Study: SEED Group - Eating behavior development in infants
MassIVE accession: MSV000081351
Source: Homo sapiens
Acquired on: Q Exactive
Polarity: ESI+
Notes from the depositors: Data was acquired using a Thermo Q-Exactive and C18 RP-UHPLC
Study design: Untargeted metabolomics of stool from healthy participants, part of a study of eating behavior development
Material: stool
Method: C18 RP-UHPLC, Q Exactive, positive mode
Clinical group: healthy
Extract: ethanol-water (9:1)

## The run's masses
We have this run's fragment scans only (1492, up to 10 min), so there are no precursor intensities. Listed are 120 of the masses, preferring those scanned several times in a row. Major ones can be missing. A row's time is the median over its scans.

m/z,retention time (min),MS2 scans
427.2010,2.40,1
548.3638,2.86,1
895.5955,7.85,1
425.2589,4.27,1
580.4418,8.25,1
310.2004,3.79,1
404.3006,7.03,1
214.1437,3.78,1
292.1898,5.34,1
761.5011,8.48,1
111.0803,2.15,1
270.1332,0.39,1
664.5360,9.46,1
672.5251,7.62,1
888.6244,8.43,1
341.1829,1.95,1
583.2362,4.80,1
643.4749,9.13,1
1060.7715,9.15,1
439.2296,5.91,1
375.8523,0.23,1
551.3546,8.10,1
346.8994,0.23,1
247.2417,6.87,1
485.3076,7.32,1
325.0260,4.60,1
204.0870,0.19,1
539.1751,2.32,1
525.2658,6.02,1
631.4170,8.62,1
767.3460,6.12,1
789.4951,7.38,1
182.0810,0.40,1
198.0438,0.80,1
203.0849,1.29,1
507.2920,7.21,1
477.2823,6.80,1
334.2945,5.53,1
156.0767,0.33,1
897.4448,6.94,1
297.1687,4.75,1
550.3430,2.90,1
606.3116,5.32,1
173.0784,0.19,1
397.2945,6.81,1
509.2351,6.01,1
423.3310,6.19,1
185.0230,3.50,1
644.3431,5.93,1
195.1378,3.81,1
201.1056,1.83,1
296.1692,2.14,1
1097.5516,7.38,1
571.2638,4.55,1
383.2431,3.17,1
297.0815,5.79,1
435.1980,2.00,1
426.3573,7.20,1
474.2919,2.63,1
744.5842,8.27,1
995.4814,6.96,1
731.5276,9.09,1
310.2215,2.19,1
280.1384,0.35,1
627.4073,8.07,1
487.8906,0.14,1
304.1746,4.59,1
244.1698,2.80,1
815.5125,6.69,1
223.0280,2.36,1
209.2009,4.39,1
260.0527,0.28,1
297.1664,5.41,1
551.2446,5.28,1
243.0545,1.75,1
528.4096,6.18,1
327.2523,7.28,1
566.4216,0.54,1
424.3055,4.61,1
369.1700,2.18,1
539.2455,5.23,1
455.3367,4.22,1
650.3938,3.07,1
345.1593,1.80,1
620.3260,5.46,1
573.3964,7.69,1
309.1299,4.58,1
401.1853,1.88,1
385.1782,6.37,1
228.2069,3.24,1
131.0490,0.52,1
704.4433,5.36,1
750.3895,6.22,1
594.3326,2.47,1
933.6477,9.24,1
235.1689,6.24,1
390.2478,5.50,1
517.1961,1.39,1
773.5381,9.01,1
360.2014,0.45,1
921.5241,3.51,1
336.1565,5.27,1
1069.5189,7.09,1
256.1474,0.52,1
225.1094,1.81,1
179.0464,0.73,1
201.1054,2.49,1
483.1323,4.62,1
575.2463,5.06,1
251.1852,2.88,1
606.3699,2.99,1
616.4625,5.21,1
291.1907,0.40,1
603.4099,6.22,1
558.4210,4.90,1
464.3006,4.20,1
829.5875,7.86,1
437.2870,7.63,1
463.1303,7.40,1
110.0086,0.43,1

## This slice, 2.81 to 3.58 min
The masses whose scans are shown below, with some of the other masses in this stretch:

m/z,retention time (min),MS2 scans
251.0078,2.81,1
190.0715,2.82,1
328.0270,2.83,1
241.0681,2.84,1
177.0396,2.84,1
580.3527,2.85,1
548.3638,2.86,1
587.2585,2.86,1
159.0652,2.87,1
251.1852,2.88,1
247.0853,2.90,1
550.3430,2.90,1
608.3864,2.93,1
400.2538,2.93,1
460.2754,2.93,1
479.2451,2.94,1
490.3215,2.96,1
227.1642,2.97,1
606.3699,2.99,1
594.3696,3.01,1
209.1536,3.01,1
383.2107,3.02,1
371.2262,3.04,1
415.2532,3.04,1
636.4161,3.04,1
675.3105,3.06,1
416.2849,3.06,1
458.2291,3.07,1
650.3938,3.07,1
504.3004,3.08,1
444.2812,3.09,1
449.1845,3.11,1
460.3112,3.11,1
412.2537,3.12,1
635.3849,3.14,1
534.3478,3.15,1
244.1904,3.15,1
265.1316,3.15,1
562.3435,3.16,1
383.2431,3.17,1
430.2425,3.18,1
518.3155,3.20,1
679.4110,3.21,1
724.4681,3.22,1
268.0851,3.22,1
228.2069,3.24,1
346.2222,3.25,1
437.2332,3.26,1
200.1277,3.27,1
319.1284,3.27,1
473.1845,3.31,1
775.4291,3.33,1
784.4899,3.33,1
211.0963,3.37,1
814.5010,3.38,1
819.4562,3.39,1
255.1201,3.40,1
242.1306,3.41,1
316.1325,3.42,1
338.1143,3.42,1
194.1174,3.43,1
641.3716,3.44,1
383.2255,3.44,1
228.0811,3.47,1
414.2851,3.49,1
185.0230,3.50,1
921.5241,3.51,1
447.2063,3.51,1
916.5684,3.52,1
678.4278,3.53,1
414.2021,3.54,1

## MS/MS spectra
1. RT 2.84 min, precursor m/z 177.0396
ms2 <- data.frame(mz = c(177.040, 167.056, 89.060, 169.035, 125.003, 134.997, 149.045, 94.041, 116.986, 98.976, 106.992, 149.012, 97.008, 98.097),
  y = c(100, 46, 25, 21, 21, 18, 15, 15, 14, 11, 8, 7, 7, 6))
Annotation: Losses from the precursor: CO to 149.045. By mass alone: 89.060 C4H9O2+. Often a marker: 89.060 (polyethylene glycol unit); isomers are possible.

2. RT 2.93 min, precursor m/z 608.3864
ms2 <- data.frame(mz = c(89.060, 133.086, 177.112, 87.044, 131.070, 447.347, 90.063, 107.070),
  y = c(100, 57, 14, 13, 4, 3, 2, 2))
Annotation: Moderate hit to HO-PEG13-OH, OCCOCCOCCOCCOCCOCCOCCOCCOCCOCCOCCOCCOCCO; C26H54O14 as [M+NH4]+. The formula is firmer than the structure.
Fragment ions: 177.112 C8H17O4+; 89.060 C4H9O2+; 87.044 C4H7O2+

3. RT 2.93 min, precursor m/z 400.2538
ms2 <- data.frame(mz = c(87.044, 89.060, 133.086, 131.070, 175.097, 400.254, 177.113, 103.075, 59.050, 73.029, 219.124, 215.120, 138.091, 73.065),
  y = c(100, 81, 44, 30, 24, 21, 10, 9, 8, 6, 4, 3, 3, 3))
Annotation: Likely formula C17H34O9 ([M+NH4]+, ion C17H38NO9+). (p = 0.99).
Fragment ions: 400.254 C17H38NO9+ (precursor); 219.124 C10H19O5+; 177.113 C8H17O4+; 175.097 C8H15O4+; 131.070 C6H11O3+; 103.075 C5H11O2+; 89.060 C4H9O2+; 87.044 C4H7O2+; 73.029 C3H5O2+; 59.050 C3H7O+

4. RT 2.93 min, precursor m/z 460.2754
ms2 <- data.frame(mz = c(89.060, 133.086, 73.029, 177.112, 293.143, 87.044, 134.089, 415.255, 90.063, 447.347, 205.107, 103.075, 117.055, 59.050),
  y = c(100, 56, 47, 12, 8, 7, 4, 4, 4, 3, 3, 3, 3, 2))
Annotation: Likely formula C19H38O11 ([M+NH4]+, ion C19H42NO11+). (p = 0.96). Likely class: Carboxylic acids and derivatives.
Structure candidates for C19H38O11 [M+NH4]+, most likely first: 0.21 O=COCCOCCOCCOCCOCCOCCOCCOCCOCCO (in silico); 0.79 something else
Fragment ions: 415.255 C18H39O10+ (loss of CH3NO); 177.112 C8H17O4+; 89.060 C4H9O2+; 87.044 C4H7O2+; 73.029 C3H5O2+

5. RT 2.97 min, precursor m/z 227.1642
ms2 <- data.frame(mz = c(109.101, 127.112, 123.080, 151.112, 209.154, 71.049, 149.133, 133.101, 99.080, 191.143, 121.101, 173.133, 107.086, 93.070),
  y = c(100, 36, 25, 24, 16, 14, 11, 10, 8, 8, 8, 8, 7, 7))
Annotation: Level 3: related to the [M+H]+ ion of 6-[(2Z)-pent-2-en-1-yl]oxan-2-one, CCC=CCC1CCCC(=O)O1, with +C3H6O (+58.0419 Da). Formula C13H22O3, [M+H]+. The scaffold is a hypothesis.
Fragment ions: 209.154 C13H21O2+ (loss of H2O); 191.143 C13H19O+ (loss of 2 H2O); 151.112 C10H15O+ (loss of C3H8O2); 127.112 C8H15O+; 123.080 C8H11O+; 109.101 C8H13+; 107.086 C8H11+; 93.070 C7H9+; 71.049 C4H7O+

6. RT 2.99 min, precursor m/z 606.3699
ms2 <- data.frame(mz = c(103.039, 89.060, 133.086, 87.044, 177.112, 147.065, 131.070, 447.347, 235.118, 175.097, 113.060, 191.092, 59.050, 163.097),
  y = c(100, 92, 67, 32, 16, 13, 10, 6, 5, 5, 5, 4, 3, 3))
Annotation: Likely formula C26H52O14 ([M+NH4]+, ion C26H56NO14+). (p = 0.99).
Structure candidates for C26H52O14 [M+NH4]+, most likely first: 0.11 CCOC(=O)COCCOCCOCCOCCOCCOCCOCCOCCOCCOCCOCCO (in silico); 0.06 COC(=O)CCOCCOCCOCCOCCOCCOCCOCCOCCOCCOCCOCCO; 0.83 something else
Fragment ions: 235.118 C10H19O6+; 191.092 C8H15O5+; 177.112 C8H17O4+; 175.097 C8H15O4+; 147.065 C6H11O4+; 131.070 C6H11O3+; 113.060 C6H9O2+; 103.039 C4H7O3+; 89.060 C4H9O2+; 87.044 C4H7O2+

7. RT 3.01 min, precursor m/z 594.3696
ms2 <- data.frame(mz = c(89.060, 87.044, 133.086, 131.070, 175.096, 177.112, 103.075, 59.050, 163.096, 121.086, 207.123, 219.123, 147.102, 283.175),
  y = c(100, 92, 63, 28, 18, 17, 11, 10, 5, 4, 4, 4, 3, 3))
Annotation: Likely formula C25H52O14 ([M+NH4]+, ion C25H56NO14+). (p = 0.81).
Fragment ions: 219.123 C10H19O5+; 207.123 C9H19O5+; 177.112 C8H17O4+; 175.096 C8H15O4+; 163.096 C7H15O4+; 131.070 C6H11O3+; 121.086 C5H13O3+; 103.075 C5H11O2+; 89.060 C4H9O2+; 87.044 C4H7O2+; 59.050 C3H7O+

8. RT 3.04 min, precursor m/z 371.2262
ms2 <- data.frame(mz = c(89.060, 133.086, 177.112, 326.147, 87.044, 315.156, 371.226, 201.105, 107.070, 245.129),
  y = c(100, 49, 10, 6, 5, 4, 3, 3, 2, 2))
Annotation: Best structure, with high confidence: Octaethylene glycol, OCCOCCOCCOCCOCCOCCOCCOCCO (C16H34O9, [M+H]+). (p = 0.91). Likely class: Organooxygen compounds.
Structure candidates for C16H34O9 [M+H]+, most likely first: 0.91 Octaethylene glycol, OCCOCCOCCOCCOCCOCCOCCOCCO; 0.09 something else
Fragment ions: 371.226 C16H35O9+ (precursor); 177.112 C8H17O4+; 89.060 C4H9O2+; 87.044 C4H7O2+

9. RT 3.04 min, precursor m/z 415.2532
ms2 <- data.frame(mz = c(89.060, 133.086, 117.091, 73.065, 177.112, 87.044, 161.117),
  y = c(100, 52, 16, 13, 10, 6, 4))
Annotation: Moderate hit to Nonaethylene glycol, OCCOCCOCCOCCOCCOCCOCCOCCOCCO; C18H38O10 as [M+H]+. The formula is firmer than the structure. (Organic oxygen compounds > Organooxygen compounds).
Fragment ions: 177.112 C8H17O4+; 161.117 C8H17O3+; 89.060 C4H9O2+; 87.044 C4H7O2+

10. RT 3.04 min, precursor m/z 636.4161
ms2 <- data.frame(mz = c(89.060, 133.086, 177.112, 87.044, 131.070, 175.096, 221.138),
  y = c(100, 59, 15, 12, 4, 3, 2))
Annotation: Likely formula C28H58O14 ([M+NH4]+, ion C28H62NO14+). (p = 0.94). Likely class: Organooxygen compounds.
Structure candidates for C28H58O14 [M+NH4]+, most likely first: 0.19 CCOCCOCCOCCOCCOCCOCCOCCOCCOCCOCCOCCOCCOCCO; 0.13 OCCOCCOCCOCCOCCOCCOCCCCOCCOCCOCCOCCOCCOCCO (in silico); 0.68 something else
Fragment ions: 177.112 C8H17O4+; 89.060 C4H9O2+; 87.044 C4H7O2+

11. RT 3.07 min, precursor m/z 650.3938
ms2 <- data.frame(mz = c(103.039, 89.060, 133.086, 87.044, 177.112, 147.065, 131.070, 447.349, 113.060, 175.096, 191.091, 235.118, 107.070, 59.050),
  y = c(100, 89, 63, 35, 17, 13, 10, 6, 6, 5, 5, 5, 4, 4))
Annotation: Likely formula C28H56O15 ([M+NH4]+, ion C28H60NO15+). (p = 0.99). Likely class: Carboxylic acids and derivatives.
Structure candidates for C28H56O15 [M+NH4]+, most likely first: 0.06 CCOC(=O)COCCOCCOCCOCCOCCOCCOCCOCCOCCOCCOCCOCCO (in silico); 0.04 COC(=O)CCOCCOCCOCCOCCOCCOCCOCCOCCOCCOCCOCCOCCO; 0.90 something else
Fragment ions: 235.118 C10H19O6+; 191.091 C8H15O5+; 177.112 C8H17O4+; 175.096 C8H15O4+; 147.065 C6H11O4+; 131.070 C6H11O3+; 113.060 C6H9O2+; 107.070 C4H11O3+; 103.039 C4H7O3+; 89.060 C4H9O2+; 87.044 C4H7O2+

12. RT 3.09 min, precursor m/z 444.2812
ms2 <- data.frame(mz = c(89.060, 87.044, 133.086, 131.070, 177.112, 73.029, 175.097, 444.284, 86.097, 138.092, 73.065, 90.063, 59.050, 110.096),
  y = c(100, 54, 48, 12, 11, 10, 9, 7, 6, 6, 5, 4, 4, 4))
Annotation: Likely formula C19H38O10 ([M+NH4]+, ion C19H42NO10+). (p = 0.91).
Structure candidates for C19H38O10 [M+NH4]+, most likely first: 0.14 COCCOCCOCCOCCOCCOCCOCCOCCC(=O)OC; 0.05 OCCOCCOCCOCCOCCOCCOCCOCCOCC1CO1; 0.81 something else
Fragment ions: 444.284 C19H42NO10+ (precursor); 177.112 C8H17O4+; 175.097 C8H15O4+; 131.070 C6H11O3+; 89.060 C4H9O2+; 87.044 C4H7O2+; 73.065 C4H9O+; 73.029 C3H5O2+; 59.050 C3H7O+

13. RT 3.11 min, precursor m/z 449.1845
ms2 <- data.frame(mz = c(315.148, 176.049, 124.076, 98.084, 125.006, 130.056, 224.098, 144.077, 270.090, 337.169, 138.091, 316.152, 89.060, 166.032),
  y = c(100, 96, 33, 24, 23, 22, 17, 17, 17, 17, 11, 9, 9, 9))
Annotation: By mass alone: 144.077 C5H10N3O2+, 138.091 C8H12NO+, 124.076 C7H10NO+, 89.060 C4H9O2+. Formula candidates: C21H29N4O5S+ 0.26.

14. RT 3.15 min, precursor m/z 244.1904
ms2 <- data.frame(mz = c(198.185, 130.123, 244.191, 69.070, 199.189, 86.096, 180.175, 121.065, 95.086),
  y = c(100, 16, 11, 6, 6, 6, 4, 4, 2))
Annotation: Likely formula C13H25NO3 ([M+H]+, ion C13H26NO3+). (p = 0.99). Likely class: Carboxylic acids and derivatives.
Fragment ions: 244.191 C13H26NO3+ (precursor); 198.185 C12H24NO+ (loss of CH2O2); 180.175 C12H22N+ (loss of CH2O2 + H2O); 130.123 C7H16NO+; 121.065 C8H9O+; 86.096 C5H12N+; 69.070 C5H9+

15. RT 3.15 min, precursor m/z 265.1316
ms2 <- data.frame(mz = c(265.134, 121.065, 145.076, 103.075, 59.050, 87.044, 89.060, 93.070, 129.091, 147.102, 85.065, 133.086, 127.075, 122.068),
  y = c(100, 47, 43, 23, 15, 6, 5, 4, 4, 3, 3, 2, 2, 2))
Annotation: By mass alone: 147.102 C7H15O3+, 145.076 C9H9N2+, 129.091 C7H13O2+, 121.065 C8H9O+, 103.075 C5H11O2+, 93.070 C7H9+, 89.060 C4H9O2+, 87.044 C4H7O2+, 85.065 C5H9O+, 59.050 C3H7O+.

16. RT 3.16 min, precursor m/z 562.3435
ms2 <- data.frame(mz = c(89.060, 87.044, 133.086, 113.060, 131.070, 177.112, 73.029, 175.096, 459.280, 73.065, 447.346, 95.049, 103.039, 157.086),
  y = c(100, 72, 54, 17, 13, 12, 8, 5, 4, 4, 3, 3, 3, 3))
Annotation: Likely formula C24H48O13 ([M+NH4]+, ion C24H52NO13+). (p = 0.94).
Structure candidates for C24H48O13 [M+NH4]+, most likely first: 0.40 COC(=O)CCOCCOCCOCCOCCOCCOCCOCCOCCOCCOCCO; 0.04 O=C(O)CCCOCCOCCOCCOCCOCCOCCOCCOCCOCCOCCO (in silico); 0.56 something else
Fragment ions: 459.280 C20H43O11+; 177.112 C8H17O4+; 175.096 C8H15O4+; 131.070 C6H11O3+; 113.060 C6H9O2+; 89.060 C4H9O2+; 87.044 C4H7O2+; 73.065 C4H9O+; 73.029 C3H5O2+

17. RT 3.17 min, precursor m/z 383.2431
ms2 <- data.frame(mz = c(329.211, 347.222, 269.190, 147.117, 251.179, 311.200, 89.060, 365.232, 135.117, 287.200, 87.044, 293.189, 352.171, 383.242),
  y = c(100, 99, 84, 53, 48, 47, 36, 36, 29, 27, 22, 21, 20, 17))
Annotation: Likely formula C21H34O6 ([M+H]+, ion C21H35O6+). (p = 0.97).
Fragment ions: 383.242 C21H35O6+ (precursor); 365.232 C21H33O5+ (loss of H2O); 347.222 C21H31O4+ (loss of 2 H2O); 329.211 C21H29O3+ (loss of 3 H2O); 311.200 C21H27O2+; 293.189 C21H25O+; 287.200 C19H27O2+; 269.190 C19H25O+; 251.179 C19H23+; 147.117 C11H15+; 135.117 C10H15+; 87.044 C4H7O2+

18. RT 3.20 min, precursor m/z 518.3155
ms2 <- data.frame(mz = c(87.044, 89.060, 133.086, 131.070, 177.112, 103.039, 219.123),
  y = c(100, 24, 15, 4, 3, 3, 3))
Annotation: Likely formula C22H44O12 ([M+NH4]+, ion C22H48NO12+). (p = 1.00). Likely class: Carboxylic acids and derivatives.
Structure candidates for C22H44O12 [M+NH4]+, most likely first: 0.21 CC(=O)OCCOCCOCCOCCOCCOCCOCCOCCOCCOCCO (in silico); 0.03 COC(=O)CCOCCOCCOCCOCCOCCOCCOCCOCCOCCO; 0.76 something else
Fragment ions: 131.070 C6H11O3+; 89.060 C4H9O2+; 87.044 C4H7O2+

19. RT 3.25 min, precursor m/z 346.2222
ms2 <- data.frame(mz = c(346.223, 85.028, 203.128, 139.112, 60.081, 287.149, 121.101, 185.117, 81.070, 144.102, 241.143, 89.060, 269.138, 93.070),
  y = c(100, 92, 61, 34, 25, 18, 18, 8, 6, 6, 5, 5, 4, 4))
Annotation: Level 3: CAR 10:1;O2 | C17H31NO6 | [M+H]+.
Fragment ions: 346.223 C17H32NO6+ (precursor); 287.149 C14H23O6+ (loss of C3H9N); 269.138 C14H21O5+; 241.143 C13H21O4+; 203.128 C10H19O4+; 185.117 C10H17O3+; 144.102 C7H14NO2+; 139.112 C9H15O+; 121.101 C9H13+; 93.070 C7H9+; 89.060 C4H9O2+; 85.028 C4H5O2+; 81.070 C6H9+; 60.081 C3H10N+

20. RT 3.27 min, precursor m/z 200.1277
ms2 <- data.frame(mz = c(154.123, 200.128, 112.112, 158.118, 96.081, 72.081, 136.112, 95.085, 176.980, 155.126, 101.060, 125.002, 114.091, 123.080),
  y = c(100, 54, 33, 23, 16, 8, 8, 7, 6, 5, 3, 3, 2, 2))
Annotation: Likely formula C10H17NO3 ([M+H]+, ion C10H18NO3+). (p = 0.74). Likely class: Carboxylic acids and derivatives.
Structure candidates for C10H17NO3 [M+H]+, most likely first: 0.45 3-methyl-2-[[(Z)-4-oxopent-2-en-2-yl]amino]butanoic acid, CC(=O)C=C(C)NC(C(=O)O)C(C)C; 0.55 something else
Fragment ions: 200.128 C10H18NO3+ (precursor); 158.118 C8H16NO2+ (loss of C2H2O); 154.123 C9H16NO+ (loss of CH2O2); 136.112 C9H14N+ (loss of CH2O2 + H2O); 112.112 C7H14N+ (loss of C3H4O3); 96.081 C6H10N+; 95.085 C7H11+; 72.081 C4H10N+

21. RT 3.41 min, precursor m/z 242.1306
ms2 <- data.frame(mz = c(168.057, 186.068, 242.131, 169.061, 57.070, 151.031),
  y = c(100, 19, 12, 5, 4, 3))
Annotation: Best structure, with high confidence: threo-Dihydrobupropion, CC(NC(C)(C)C)C(O)c1cccc(Cl)c1 (C13H20ClNO, [M+H]+). (p = 0.97). Likely class: Benzene and substituted derivatives.
Structure candidates for C13H20ClNO [M+H]+, most likely first: 0.97 threo-Dihydrobupropion, CC(NC(C)(C)C)C(O)c1cccc(Cl)c1; 0.03 something else
Fragment ions: 242.131 C13H21ClNO+ (precursor); 186.068 C9H13ClNO+ (loss of C4H8); 168.057 C9H11ClN+ (loss of C4H10O); 57.070 C4H9+

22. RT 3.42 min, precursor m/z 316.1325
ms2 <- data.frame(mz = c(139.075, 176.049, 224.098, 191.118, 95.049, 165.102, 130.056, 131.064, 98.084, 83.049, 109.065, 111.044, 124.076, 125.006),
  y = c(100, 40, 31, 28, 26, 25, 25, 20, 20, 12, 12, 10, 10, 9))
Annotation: Formula candidates: C13H22N3O4S+ 0.60. The first would be C13H21N3O4S as [M+H]+. Under C13H22N3O4S+: peaks explained: 191.118 C11H15N2O+, 176.049 C5H10N3O2S+, 165.102 C9H13N2O+, 139.075 C8H11O2+, 131.064 C5H11N2S+, 125.006 C6H5OS+, 124.076 C7H10NO+, 111.044 C6H7O2+, 109.065 C7H9O+, 95.049 C6H7O+, 83.049 C5H7O+.

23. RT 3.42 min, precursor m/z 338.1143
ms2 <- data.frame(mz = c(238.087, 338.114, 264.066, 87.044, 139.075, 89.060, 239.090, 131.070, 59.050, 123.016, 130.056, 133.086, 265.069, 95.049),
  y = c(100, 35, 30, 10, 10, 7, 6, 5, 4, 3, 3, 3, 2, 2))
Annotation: By mass alone: 131.070 C6H11O3+, 89.060 C4H9O2+, 87.044 C4H7O2+. Formula candidates: C16H21NO5P+ 0.19.

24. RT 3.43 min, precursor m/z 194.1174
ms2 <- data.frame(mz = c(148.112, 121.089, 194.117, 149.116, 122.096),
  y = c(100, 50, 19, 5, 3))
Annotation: Likely formula C11H15NO2 ([M+H]+, ion C11H16NO2+). (p = 0.97).
Structure candidates for C11H15NO2 [M+H]+, most likely first: 0.20 2-(3,5-dimethylanilino)propanoic acid, Cc1cc(C)cc(NC(C)C(=O)O)c1; 0.04 2-(4-ethylanilino)propanoic acid, CCc1ccc(NC(C)C(=O)O)cc1; 0.04 2-(2,6-dimethylanilino)propanoic acid, Cc1cccc(C)c1NC(C)C(=O)O; 0.72 something else
Fragment ions: 194.117 C11H16NO2+ (precursor); 148.112 C10H14N+ (loss of CH2O2); 121.089 C8H11N+•

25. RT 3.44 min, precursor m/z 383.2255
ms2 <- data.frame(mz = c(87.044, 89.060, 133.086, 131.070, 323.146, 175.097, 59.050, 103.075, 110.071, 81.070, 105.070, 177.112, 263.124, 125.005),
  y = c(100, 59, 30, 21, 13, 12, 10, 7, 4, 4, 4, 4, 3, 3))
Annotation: Likely formula C17H34O9 ([M+H]+, ion C17H35O9+). (p = 0.91).
Structure candidates for C17H34O9 [M+H]+, most likely first: 0.13 COCCOCCOCCOCCOCCOCCOCCC(=O)OC; 0.06 2-methoxy-1,4,7,10,13,16,19,22-octaoxacyclotetracosane, COC1COCCOCCOCCOCCOCCOCCOCCO1; 0.81 something else
Fragment ions: 175.097 C8H15O4+; 131.070 C6H11O3+; 103.075 C5H11O2+; 89.060 C4H9O2+; 87.044 C4H7O2+; 59.050 C3H7O+

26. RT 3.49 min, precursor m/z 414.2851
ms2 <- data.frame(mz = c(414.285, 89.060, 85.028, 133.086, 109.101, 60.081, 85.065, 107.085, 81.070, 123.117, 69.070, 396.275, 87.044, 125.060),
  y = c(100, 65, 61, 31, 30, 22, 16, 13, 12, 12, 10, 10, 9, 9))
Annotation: [M+H]+ of CAR 15:2;O2, C22H39NO6 (rule-based lipid annotation).
Fragment ions: 414.285 C22H40NO6+ (precursor); 396.275 C22H38NO5+ (loss of H2O); 125.060 C7H9O2+; 123.117 C9H15+; 109.101 C8H13+; 107.085 C8H11+; 87.044 C4H7O2+; 85.065 C5H9O+; 85.028 C4H5O2+; 81.070 C6H9+; 69.070 C5H9+; 60.081 C3H10N+

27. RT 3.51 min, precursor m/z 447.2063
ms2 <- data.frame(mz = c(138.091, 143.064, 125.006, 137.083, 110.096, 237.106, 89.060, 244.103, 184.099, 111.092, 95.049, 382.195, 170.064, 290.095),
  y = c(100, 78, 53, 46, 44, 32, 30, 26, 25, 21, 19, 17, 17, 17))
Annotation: By mass alone: 138.091 C8H12NO+, 111.092 C6H11N2+, 110.096 C7H12N+, 95.049 C6H7O+, 89.060 C4H9O2+. Often a marker: 89.060 (polyethylene glycol unit); isomers are possible.

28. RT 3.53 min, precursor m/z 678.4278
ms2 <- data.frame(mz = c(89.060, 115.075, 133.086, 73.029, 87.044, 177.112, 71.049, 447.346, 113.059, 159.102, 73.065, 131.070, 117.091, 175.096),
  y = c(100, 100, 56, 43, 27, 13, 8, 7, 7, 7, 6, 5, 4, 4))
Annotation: Likely formula C30H60O15 ([M+NH4]+, ion C30H64NO15+). (p = 0.97).
Structure candidates for C30H60O15 [M+NH4]+, most likely first: 0.14 CCCC(=O)OCCOCCOCCOCCOCCOCCOCCOCCOCCOCCOCCOCCOCCO (in silico); 0.11 C=COCCOCCOCCOCCOCCOCCOCCOCCOCCOCCOCCOCCOCCOCCO; 0.04 CC(C)C(=O)OCCOCCOCCOCCOCCOCCOCCOCCOCCOCCOCCOCCOCCO (in silico); 0.71 something else
Fragment ions: 177.112 C8H17O4+; 159.102 C8H15O3+; 131.070 C6H11O3+; 117.091 C6H13O2+; 115.075 C6H11O2+; 113.059 C6H9O2+; 89.060 C4H9O2+; 87.044 C4H7O2+; 73.065 C4H9O+; 73.029 C3H5O2+; 71.049 C4H7O+

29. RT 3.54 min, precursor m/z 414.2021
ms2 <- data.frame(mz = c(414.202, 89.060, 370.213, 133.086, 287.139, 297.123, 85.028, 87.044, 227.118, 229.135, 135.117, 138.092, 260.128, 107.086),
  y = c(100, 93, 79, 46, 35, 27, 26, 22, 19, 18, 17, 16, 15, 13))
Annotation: Likely formula C22H27N3O5 ([M+H]+, ion C22H28N3O5+). (p = 0.81).
Structure candidates for C22H27N3O5 [M+H]+, most likely first: 0.14 COc1cc2c(=O)c(C(=O)O)cn(C3CC3)c2c(OC)c1N1CC2CCCNC2C1; 0.86 something else
Fragment ions: 414.202 C22H28N3O5+ (precursor); 370.213 C21H28N3O3+ (loss of CO2); 297.123 C17H17N2O3+; 287.139 C16H19N2O3+; 260.128 C15H18NO3+; 227.118 C14H15N2O+; 138.092 C8H12NO+; 135.117 C10H15+; 107.086 C8H11+; 87.044 C4H7O2+; 85.028 C4H5O2+

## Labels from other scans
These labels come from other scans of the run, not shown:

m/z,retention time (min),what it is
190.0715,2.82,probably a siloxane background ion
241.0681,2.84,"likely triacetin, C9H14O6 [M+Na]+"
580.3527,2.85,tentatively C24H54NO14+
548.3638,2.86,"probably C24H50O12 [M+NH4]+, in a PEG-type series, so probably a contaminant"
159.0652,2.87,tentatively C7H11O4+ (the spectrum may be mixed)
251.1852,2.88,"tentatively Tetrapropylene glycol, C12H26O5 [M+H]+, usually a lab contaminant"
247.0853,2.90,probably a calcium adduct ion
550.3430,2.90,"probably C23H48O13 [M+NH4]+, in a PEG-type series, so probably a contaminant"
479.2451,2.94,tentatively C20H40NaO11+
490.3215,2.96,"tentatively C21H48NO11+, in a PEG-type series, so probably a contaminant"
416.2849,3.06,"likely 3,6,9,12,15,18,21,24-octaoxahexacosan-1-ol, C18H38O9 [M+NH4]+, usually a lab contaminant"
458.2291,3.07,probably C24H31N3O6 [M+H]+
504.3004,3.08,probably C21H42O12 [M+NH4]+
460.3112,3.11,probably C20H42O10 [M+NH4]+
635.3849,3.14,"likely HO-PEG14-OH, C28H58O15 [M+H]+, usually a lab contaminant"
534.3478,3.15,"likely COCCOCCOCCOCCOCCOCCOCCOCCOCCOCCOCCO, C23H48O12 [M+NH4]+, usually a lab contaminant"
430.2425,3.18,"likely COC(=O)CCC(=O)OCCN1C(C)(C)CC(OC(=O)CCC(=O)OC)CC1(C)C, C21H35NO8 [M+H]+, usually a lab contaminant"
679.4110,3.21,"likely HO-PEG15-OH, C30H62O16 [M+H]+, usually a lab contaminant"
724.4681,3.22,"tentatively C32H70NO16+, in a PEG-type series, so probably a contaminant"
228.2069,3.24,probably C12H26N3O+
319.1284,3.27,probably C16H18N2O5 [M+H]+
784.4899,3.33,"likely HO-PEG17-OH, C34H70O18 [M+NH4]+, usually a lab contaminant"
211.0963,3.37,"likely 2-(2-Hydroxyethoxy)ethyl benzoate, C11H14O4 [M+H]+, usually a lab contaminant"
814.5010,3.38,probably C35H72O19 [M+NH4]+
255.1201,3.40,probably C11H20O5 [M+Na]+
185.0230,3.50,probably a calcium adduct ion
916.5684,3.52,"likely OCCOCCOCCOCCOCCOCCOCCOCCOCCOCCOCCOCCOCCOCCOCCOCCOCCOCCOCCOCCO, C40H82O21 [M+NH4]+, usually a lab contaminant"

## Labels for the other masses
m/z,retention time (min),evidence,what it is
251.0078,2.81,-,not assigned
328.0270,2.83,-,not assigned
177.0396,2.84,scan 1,not assigned
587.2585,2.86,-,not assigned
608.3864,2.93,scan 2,"tentatively HO-PEG13-OH or an isomer, C26H54O14 [M+NH4]+, usually a lab contaminant"
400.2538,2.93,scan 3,probably C17H34O9 [M+NH4]+
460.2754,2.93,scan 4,probably C19H38O11 [M+NH4]+
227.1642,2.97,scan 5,probably C13H22O3 [M+H]+
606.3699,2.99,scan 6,probably C26H52O14 [M+NH4]+
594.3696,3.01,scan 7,"probably C25H52O14 [M+NH4]+, in a PEG-type series, so probably a contaminant"
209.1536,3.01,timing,probably [M+H-H2O]+ of the molecule that gives 227.1642 (C13H22O3)
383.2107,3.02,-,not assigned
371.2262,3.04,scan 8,"Octaethylene glycol, C16H34O9 [M+H]+, usually a lab contaminant"
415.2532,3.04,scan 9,"tentatively Nonaethylene glycol or an isomer, C18H38O10 [M+H]+, usually a lab contaminant"
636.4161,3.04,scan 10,"probably C28H58O14 [M+NH4]+, in a PEG-type series, so probably a contaminant"
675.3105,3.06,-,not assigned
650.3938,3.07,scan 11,probably C28H56O15 [M+NH4]+
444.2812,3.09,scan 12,probably C19H38O10 [M+NH4]+
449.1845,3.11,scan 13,not assigned
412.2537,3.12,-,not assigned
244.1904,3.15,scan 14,probably C13H25NO3 [M+H]+
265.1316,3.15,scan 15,not assigned
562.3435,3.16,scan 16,probably C24H48O13 [M+NH4]+
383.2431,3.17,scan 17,probably C21H34O6 [M+H]+
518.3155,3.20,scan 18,probably C22H44O12 [M+NH4]+
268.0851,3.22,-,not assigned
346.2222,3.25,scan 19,"CAR 10:1;O2, C17H31NO6 [M+H]+"
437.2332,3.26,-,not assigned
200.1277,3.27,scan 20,probably C10H17NO3 [M+H]+
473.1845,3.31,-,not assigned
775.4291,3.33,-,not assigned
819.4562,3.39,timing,probably [M+Na]+ of the molecule that gives 814.5010 (C35H72O19)
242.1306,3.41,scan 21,"threo-Dihydrobupropion, C13H20ClNO [M+H]+"
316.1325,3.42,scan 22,not assigned
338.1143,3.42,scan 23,not assigned
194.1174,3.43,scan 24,probably C11H15NO2 [M+H]+
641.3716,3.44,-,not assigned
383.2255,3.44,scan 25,probably C17H34O9 [M+H]+
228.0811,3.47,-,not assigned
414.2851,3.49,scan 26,"CAR 15:2;O2, C22H39NO6 [M+H]+"
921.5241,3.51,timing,"probably [M+Na]+ of the molecule that gives 916.5684 (C40H82O21), usually a lab contaminant"
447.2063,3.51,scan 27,not assigned
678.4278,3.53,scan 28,probably C30H60O15 [M+NH4]+
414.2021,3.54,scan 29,probably C22H27N3O5 [M+H]+

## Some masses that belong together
- At 2.97 min, 2 masses probably come from one molecule, C13H22O3: 227.1642 [M+H]+ and 209.1536 [M+H-H2O]+.
- At 3.38 min, 2 masses probably come from one molecule, C35H72O19: 814.5010 [M+NH4]+ and 819.4562 [M+Na]+.
- At 3.52 min, 2 masses probably come from one molecule, likely OCCOCCOCCOCCOCCOCCOCCOCCOCCOCCOCCOCCOCCOCCOCCOCCOCCOCCOCCOCCO (C40H82O21), usually a lab contaminant: 916.5684 [M+NH4]+ and 921.5241 [M+Na]+.